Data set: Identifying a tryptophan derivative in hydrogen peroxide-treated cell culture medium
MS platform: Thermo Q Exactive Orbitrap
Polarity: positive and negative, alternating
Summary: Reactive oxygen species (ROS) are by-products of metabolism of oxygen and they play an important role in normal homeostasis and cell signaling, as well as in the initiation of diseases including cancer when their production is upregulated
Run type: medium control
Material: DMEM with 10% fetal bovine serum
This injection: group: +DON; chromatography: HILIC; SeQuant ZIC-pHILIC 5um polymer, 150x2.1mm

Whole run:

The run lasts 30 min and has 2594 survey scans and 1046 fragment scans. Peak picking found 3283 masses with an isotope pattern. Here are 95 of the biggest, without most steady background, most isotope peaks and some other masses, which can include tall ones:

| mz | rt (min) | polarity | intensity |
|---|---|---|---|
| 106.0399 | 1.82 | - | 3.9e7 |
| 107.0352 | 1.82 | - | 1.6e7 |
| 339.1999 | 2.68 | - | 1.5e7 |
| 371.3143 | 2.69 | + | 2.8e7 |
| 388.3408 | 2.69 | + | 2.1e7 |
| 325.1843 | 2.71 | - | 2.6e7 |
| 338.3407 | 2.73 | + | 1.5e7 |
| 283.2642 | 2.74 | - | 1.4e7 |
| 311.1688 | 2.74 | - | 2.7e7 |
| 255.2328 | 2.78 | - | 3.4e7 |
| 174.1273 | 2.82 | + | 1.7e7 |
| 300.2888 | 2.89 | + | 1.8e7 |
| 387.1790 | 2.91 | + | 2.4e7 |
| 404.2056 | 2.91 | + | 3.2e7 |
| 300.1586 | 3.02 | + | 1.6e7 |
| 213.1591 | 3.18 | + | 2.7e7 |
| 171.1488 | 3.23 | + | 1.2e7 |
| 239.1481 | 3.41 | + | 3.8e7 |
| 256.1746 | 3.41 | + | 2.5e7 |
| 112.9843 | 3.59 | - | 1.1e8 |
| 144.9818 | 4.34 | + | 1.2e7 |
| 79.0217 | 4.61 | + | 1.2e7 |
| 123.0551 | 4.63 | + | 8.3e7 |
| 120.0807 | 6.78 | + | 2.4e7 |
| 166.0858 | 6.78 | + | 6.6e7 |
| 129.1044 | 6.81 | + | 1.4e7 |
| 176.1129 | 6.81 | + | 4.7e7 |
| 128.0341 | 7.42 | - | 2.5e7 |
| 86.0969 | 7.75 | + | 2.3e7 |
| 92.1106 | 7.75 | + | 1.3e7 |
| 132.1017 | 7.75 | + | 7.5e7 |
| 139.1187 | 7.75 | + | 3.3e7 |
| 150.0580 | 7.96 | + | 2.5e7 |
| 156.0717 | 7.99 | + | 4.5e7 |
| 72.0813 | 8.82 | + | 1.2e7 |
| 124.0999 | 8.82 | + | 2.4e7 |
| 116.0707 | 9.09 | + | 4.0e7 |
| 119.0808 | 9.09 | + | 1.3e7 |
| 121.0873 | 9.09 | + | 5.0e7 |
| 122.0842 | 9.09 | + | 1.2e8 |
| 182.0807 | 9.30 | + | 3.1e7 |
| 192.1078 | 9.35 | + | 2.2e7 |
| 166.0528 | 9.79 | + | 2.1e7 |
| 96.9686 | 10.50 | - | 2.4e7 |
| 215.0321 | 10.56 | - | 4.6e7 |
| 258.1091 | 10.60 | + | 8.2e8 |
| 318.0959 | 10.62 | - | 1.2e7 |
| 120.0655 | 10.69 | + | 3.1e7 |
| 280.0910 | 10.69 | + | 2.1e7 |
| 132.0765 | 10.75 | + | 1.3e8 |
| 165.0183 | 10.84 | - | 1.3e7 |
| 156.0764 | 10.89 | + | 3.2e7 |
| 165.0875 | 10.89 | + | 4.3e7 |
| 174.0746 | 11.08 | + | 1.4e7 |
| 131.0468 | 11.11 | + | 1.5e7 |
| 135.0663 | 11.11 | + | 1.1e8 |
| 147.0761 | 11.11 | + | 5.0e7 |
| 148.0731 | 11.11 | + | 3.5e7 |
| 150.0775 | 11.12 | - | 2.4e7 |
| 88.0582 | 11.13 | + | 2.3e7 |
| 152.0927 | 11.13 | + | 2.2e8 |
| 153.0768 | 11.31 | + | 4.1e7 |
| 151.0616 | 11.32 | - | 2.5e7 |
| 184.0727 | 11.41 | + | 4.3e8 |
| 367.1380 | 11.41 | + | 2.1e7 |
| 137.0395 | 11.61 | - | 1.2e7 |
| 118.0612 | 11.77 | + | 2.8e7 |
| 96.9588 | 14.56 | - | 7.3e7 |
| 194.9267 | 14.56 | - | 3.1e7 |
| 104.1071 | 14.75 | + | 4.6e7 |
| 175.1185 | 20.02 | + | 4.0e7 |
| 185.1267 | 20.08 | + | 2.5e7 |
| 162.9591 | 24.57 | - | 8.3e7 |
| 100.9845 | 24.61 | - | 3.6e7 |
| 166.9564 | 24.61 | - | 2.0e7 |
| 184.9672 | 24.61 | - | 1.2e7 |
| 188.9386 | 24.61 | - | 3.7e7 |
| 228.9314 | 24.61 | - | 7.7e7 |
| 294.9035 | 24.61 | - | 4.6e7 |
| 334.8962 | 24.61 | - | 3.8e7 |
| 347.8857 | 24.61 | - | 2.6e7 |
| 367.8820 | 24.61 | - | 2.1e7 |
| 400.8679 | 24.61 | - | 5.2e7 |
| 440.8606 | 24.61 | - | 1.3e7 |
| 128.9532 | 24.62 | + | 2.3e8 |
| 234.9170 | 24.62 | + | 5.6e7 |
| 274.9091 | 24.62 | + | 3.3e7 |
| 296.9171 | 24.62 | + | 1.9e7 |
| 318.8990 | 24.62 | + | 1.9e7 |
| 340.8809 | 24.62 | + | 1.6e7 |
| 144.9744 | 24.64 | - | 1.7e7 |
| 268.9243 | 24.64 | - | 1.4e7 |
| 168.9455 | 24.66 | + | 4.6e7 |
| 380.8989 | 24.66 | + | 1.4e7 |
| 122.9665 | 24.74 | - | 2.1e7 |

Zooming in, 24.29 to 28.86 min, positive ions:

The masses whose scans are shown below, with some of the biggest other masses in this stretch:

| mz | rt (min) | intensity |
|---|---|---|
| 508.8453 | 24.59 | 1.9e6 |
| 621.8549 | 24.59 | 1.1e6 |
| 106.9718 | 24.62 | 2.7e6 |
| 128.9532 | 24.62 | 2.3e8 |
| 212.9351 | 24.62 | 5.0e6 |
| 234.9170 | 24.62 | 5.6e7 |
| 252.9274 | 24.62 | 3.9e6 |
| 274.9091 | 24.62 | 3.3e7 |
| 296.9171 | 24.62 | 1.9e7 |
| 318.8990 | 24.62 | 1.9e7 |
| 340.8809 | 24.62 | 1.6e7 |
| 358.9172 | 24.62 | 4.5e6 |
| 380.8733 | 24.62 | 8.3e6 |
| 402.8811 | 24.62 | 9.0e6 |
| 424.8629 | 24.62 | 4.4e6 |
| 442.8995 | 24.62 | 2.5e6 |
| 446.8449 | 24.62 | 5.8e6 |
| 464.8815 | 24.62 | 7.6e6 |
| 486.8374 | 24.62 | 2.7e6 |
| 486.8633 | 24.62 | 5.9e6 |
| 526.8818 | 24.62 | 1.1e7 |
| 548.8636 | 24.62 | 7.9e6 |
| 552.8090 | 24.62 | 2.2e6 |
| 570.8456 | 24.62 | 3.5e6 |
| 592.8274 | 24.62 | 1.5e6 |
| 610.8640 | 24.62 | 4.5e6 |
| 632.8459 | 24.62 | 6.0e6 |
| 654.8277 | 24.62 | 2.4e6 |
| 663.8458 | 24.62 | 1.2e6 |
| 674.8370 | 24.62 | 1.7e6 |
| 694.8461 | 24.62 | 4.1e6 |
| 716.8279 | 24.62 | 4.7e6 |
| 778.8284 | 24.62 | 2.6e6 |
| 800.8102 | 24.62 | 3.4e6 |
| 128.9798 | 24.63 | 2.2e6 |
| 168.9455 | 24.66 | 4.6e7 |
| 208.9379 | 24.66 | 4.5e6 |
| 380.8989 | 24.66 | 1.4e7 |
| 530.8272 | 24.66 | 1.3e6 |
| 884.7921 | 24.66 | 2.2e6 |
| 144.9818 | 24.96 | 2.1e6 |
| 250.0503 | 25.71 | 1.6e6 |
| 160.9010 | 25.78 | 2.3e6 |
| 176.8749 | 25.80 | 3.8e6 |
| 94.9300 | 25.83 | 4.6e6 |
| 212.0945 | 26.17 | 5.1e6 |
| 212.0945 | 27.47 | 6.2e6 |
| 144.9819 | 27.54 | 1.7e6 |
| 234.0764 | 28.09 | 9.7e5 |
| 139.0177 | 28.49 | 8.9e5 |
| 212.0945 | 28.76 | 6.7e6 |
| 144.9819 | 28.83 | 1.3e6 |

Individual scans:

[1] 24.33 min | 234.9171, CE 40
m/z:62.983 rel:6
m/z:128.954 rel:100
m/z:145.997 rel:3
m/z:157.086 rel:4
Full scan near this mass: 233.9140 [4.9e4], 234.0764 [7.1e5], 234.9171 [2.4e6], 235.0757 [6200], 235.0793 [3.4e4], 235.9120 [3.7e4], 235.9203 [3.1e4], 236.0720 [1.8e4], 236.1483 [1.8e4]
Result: Reads as inorganic or metal-containing ion. Confidence 0.65.

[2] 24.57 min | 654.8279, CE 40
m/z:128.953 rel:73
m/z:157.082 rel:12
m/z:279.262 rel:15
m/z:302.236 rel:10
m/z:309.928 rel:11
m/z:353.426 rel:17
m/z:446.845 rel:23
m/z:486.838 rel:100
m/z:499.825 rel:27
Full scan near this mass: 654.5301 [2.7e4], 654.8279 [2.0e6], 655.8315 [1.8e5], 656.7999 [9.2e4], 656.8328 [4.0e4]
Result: Reads as inorganic or metal-containing ion. Confidence 0.80.

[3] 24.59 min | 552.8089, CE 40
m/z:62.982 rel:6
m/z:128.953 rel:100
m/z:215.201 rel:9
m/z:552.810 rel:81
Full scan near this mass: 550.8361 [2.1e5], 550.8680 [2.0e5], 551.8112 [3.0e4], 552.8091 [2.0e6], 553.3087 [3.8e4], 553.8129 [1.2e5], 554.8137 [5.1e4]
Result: Reads as inorganic or metal-containing ion. Confidence 0.80.

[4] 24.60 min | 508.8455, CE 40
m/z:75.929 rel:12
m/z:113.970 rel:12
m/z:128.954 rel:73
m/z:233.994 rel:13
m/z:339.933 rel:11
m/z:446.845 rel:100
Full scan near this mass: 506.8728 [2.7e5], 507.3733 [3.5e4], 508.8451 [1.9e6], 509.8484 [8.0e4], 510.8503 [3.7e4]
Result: Reads as inorganic or metal-containing ion. Confidence 0.65.

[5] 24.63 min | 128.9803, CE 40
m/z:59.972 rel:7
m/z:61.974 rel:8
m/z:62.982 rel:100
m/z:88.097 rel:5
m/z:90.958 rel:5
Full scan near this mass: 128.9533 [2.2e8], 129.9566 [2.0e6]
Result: Reads as inorganic or metal-containing ion. Confidence 0.65. The spectrum may be mixed.

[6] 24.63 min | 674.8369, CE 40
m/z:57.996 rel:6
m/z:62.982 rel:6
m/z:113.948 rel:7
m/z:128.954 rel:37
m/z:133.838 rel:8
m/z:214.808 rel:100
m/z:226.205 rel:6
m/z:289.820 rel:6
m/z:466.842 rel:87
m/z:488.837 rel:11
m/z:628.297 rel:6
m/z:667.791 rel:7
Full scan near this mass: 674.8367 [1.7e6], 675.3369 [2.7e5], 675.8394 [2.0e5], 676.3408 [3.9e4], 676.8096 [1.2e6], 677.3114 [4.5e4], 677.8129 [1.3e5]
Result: Reads as inorganic or metal-containing ion. Confidence 0.65.

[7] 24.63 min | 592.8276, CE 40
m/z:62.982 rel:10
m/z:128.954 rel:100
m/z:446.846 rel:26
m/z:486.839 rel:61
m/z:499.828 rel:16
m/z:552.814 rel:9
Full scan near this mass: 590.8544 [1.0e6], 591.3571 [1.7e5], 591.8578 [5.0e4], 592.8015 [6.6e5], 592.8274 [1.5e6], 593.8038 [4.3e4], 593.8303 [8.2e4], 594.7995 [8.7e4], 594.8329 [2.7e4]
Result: Reads as inorganic or metal-containing ion. Confidence 0.80.

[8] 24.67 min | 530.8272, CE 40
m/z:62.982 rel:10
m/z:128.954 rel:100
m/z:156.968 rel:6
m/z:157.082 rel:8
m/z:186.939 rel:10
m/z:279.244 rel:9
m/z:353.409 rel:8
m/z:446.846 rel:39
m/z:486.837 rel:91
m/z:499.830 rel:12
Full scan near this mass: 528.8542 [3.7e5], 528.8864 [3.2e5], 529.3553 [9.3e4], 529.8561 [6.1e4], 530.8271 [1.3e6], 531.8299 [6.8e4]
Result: Reads as inorganic or metal-containing ion. Confidence 0.80.

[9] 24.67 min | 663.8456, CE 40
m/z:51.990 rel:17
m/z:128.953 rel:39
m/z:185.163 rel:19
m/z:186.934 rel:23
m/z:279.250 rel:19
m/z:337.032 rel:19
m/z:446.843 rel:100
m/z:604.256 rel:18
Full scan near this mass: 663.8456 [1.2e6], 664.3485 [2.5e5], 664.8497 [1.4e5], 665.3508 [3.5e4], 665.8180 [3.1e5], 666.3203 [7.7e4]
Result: Reads as inorganic or metal-containing ion. Confidence 0.80.

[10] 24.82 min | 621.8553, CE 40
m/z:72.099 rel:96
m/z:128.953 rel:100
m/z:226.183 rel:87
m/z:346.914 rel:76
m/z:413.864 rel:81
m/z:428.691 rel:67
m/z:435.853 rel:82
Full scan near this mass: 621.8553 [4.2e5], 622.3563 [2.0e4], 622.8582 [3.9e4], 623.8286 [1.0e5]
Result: Reads as inorganic or metal-containing ion. Confidence 0.65.

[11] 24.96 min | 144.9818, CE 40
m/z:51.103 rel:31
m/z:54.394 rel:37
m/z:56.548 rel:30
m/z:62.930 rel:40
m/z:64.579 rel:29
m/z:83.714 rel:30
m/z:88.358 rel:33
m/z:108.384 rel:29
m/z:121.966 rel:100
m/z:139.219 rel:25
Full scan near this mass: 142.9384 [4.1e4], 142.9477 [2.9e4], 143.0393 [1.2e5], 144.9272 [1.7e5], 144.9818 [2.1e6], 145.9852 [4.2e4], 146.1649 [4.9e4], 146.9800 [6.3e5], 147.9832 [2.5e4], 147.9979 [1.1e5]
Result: Reads as inorganic or metal-containing ion. Confidence 0.80.

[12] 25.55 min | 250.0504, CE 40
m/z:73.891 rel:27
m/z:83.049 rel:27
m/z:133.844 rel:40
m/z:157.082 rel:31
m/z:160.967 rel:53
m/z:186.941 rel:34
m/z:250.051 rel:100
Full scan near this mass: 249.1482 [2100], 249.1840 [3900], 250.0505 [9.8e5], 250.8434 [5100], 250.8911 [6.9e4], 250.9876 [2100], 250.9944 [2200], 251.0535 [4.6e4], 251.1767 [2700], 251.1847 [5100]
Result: Reads as inorganic or metal-containing ion. Confidence 0.65.

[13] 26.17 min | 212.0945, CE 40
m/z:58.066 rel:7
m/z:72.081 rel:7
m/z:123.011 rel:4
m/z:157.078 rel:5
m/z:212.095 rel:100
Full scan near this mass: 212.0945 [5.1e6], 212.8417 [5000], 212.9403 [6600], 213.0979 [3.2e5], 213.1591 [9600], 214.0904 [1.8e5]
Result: Tentative composition C7H18NO4S+. Confidence 0.70. Likely class: Organic sulfonic acids and derivatives.
Ranked candidates:
  C[N+](C)(CCO)CCCS(=O)(=O)[O-] as [M+H]+ (0.29)
  CC(O)[N+](C)(C)CCCS(=O)(=O)O as [M]+ (in silico) (0.08)
  other (0.63)
Peaks:
  212.095 C7H18NO4S+ precursor
  123.011 C3H7O3S+
  72.081 C4H10N+
  58.066 C3H8N+

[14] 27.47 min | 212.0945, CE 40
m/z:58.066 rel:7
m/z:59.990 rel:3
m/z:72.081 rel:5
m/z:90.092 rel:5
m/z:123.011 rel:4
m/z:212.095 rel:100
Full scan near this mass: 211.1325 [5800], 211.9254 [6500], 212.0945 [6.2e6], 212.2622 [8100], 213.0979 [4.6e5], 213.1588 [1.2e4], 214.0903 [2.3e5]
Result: Tentatively C[N+](C)(CCO)CCCS(=O)(=O)[O-] (C7H17NO4S, [M+H]+). Confidence 0.66. Likely class: Organic sulfonic acids and derivatives.
Ranked candidates for C7H17NO4S [M+H]+:
  C[N+](C)(CCO)CCCS(=O)(=O)[O-] (0.66)
  other (0.34)
Peaks:
  212.095 C7H18NO4S+ precursor
  123.011 C3H7O3S+
  90.092 C4H12NO+
  72.081 C4H10N+
  59.990 CH2NS+
  58.066 C3H8N+

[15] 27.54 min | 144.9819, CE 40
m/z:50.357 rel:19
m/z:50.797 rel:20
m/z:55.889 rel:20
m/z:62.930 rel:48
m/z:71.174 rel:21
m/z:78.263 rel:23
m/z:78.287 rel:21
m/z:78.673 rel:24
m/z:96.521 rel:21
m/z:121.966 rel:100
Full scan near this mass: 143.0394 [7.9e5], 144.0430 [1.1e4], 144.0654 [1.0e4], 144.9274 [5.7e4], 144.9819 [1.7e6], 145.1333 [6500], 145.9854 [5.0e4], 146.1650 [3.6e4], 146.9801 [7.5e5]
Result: Reads as inorganic or metal-containing ion. Confidence 0.80.

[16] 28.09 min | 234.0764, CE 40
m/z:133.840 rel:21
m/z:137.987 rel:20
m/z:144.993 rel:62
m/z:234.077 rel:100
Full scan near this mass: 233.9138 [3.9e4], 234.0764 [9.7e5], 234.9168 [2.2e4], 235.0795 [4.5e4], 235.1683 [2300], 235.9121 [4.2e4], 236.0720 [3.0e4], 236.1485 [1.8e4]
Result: Tentative composition C7H17NNaO4S+. Confidence 0.82. Likely class: Organic sulfonic acids and derivatives. This scan alone may not settle the call.
Peaks:
  234.077 C7H17NNaO4S+ precursor
  144.993 C3H6NaO3S+

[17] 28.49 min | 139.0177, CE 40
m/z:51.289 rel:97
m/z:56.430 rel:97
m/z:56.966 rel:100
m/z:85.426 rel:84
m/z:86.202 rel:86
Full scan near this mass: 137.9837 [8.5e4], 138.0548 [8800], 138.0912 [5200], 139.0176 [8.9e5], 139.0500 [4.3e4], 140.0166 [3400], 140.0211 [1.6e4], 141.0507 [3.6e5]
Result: Probably not a sample metabolite as such: calcium adduct ion, CaC4H7N2O+. This scan alone may not settle the call. Confidence 0.90.

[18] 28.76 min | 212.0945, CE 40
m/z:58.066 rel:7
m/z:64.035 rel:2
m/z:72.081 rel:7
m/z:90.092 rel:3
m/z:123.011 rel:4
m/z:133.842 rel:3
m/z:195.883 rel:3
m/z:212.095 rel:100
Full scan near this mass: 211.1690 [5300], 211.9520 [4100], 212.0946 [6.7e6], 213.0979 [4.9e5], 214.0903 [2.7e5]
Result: Tentative composition C7H18NO4S+. Confidence 0.67. Likely class: Organic sulfonic acids and derivatives.
Ranked candidates for C7H17NO4S [M+H]+:
  C[N+](C)(CCO)CCCS(=O)(=O)[O-] (0.27)
  other (0.73)
Peaks:
  212.095 C7H18NO4S+ precursor
  123.011 C3H7O3S+
  90.092 C4H12NO+
  72.081 C4H10N+
  58.066 C3H8N+

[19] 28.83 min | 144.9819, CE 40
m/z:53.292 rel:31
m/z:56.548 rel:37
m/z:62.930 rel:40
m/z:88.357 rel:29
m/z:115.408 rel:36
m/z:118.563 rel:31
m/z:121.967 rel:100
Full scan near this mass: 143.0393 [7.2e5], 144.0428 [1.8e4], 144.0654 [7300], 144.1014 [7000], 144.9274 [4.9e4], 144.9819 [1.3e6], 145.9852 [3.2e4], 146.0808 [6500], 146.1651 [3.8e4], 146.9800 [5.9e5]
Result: Reads as inorganic or metal-containing ion. Confidence 0.80.

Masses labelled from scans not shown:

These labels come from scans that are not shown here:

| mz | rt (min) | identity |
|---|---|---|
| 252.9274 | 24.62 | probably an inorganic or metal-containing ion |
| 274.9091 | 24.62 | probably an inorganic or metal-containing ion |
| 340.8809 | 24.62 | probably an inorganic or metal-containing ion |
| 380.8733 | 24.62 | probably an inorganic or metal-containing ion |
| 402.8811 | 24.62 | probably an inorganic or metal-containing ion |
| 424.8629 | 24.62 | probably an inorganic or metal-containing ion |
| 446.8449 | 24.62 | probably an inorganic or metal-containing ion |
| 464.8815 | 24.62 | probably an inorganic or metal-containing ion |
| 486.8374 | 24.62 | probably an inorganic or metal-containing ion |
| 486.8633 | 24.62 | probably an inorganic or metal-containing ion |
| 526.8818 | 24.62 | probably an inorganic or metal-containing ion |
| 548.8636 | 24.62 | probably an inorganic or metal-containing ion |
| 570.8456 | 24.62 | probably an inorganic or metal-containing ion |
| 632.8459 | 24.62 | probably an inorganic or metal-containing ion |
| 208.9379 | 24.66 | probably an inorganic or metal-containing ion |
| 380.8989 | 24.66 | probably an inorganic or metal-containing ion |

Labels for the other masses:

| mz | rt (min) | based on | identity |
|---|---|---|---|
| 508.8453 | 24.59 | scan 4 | probably an inorganic or metal-containing ion |
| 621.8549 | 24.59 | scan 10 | probably an inorganic or metal-containing ion |
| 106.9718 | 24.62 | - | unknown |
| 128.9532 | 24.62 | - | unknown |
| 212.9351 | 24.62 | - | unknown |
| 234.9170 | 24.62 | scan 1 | probably an inorganic or metal-containing ion |
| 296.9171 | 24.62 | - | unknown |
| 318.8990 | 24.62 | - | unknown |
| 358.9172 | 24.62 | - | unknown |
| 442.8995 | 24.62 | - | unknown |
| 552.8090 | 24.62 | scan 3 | probably an inorganic or metal-containing ion |
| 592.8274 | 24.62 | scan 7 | probably an inorganic or metal-containing ion |
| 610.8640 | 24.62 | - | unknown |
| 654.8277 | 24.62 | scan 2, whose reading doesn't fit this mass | unknown |
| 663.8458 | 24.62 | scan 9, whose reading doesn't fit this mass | unknown |
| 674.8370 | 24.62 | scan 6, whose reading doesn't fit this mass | unknown |
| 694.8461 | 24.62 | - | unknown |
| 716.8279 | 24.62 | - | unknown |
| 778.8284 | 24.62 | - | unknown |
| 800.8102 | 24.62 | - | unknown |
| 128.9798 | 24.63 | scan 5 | probably an inorganic or metal-containing ion |
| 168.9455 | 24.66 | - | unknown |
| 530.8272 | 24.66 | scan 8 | probably an inorganic or metal-containing ion |
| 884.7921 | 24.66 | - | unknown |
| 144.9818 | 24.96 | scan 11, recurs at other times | probably an inorganic or metal-containing ion (perhaps background, or a peak's tail) |
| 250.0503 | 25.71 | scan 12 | probably an inorganic or metal-containing ion |
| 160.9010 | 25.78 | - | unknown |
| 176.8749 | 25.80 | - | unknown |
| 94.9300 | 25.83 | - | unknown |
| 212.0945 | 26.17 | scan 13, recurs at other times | tentatively C7H18NO4S+ (perhaps background, or a peak's tail) |
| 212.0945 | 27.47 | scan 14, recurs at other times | tentatively C[N+](C)(CCO)CCCS(=O)(=O)[O-], C7H17NO4S [M+H]+, usually a lab contaminant (perhaps background, or a peak's tail) |
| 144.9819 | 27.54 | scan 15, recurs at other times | probably an inorganic or metal-containing ion (perhaps background, or a peak's tail) |
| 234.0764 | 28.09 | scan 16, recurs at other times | tentatively C7H17NNaO4S+ (perhaps background, or a peak's tail) |
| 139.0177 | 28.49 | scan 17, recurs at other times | probably a calcium adduct ion (perhaps background, or a peak's tail) |
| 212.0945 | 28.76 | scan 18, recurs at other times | tentatively C7H18NO4S+ (perhaps background, or a peak's tail) |
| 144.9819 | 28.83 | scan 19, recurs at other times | probably an inorganic or metal-containing ion (perhaps background, or a peak's tail) |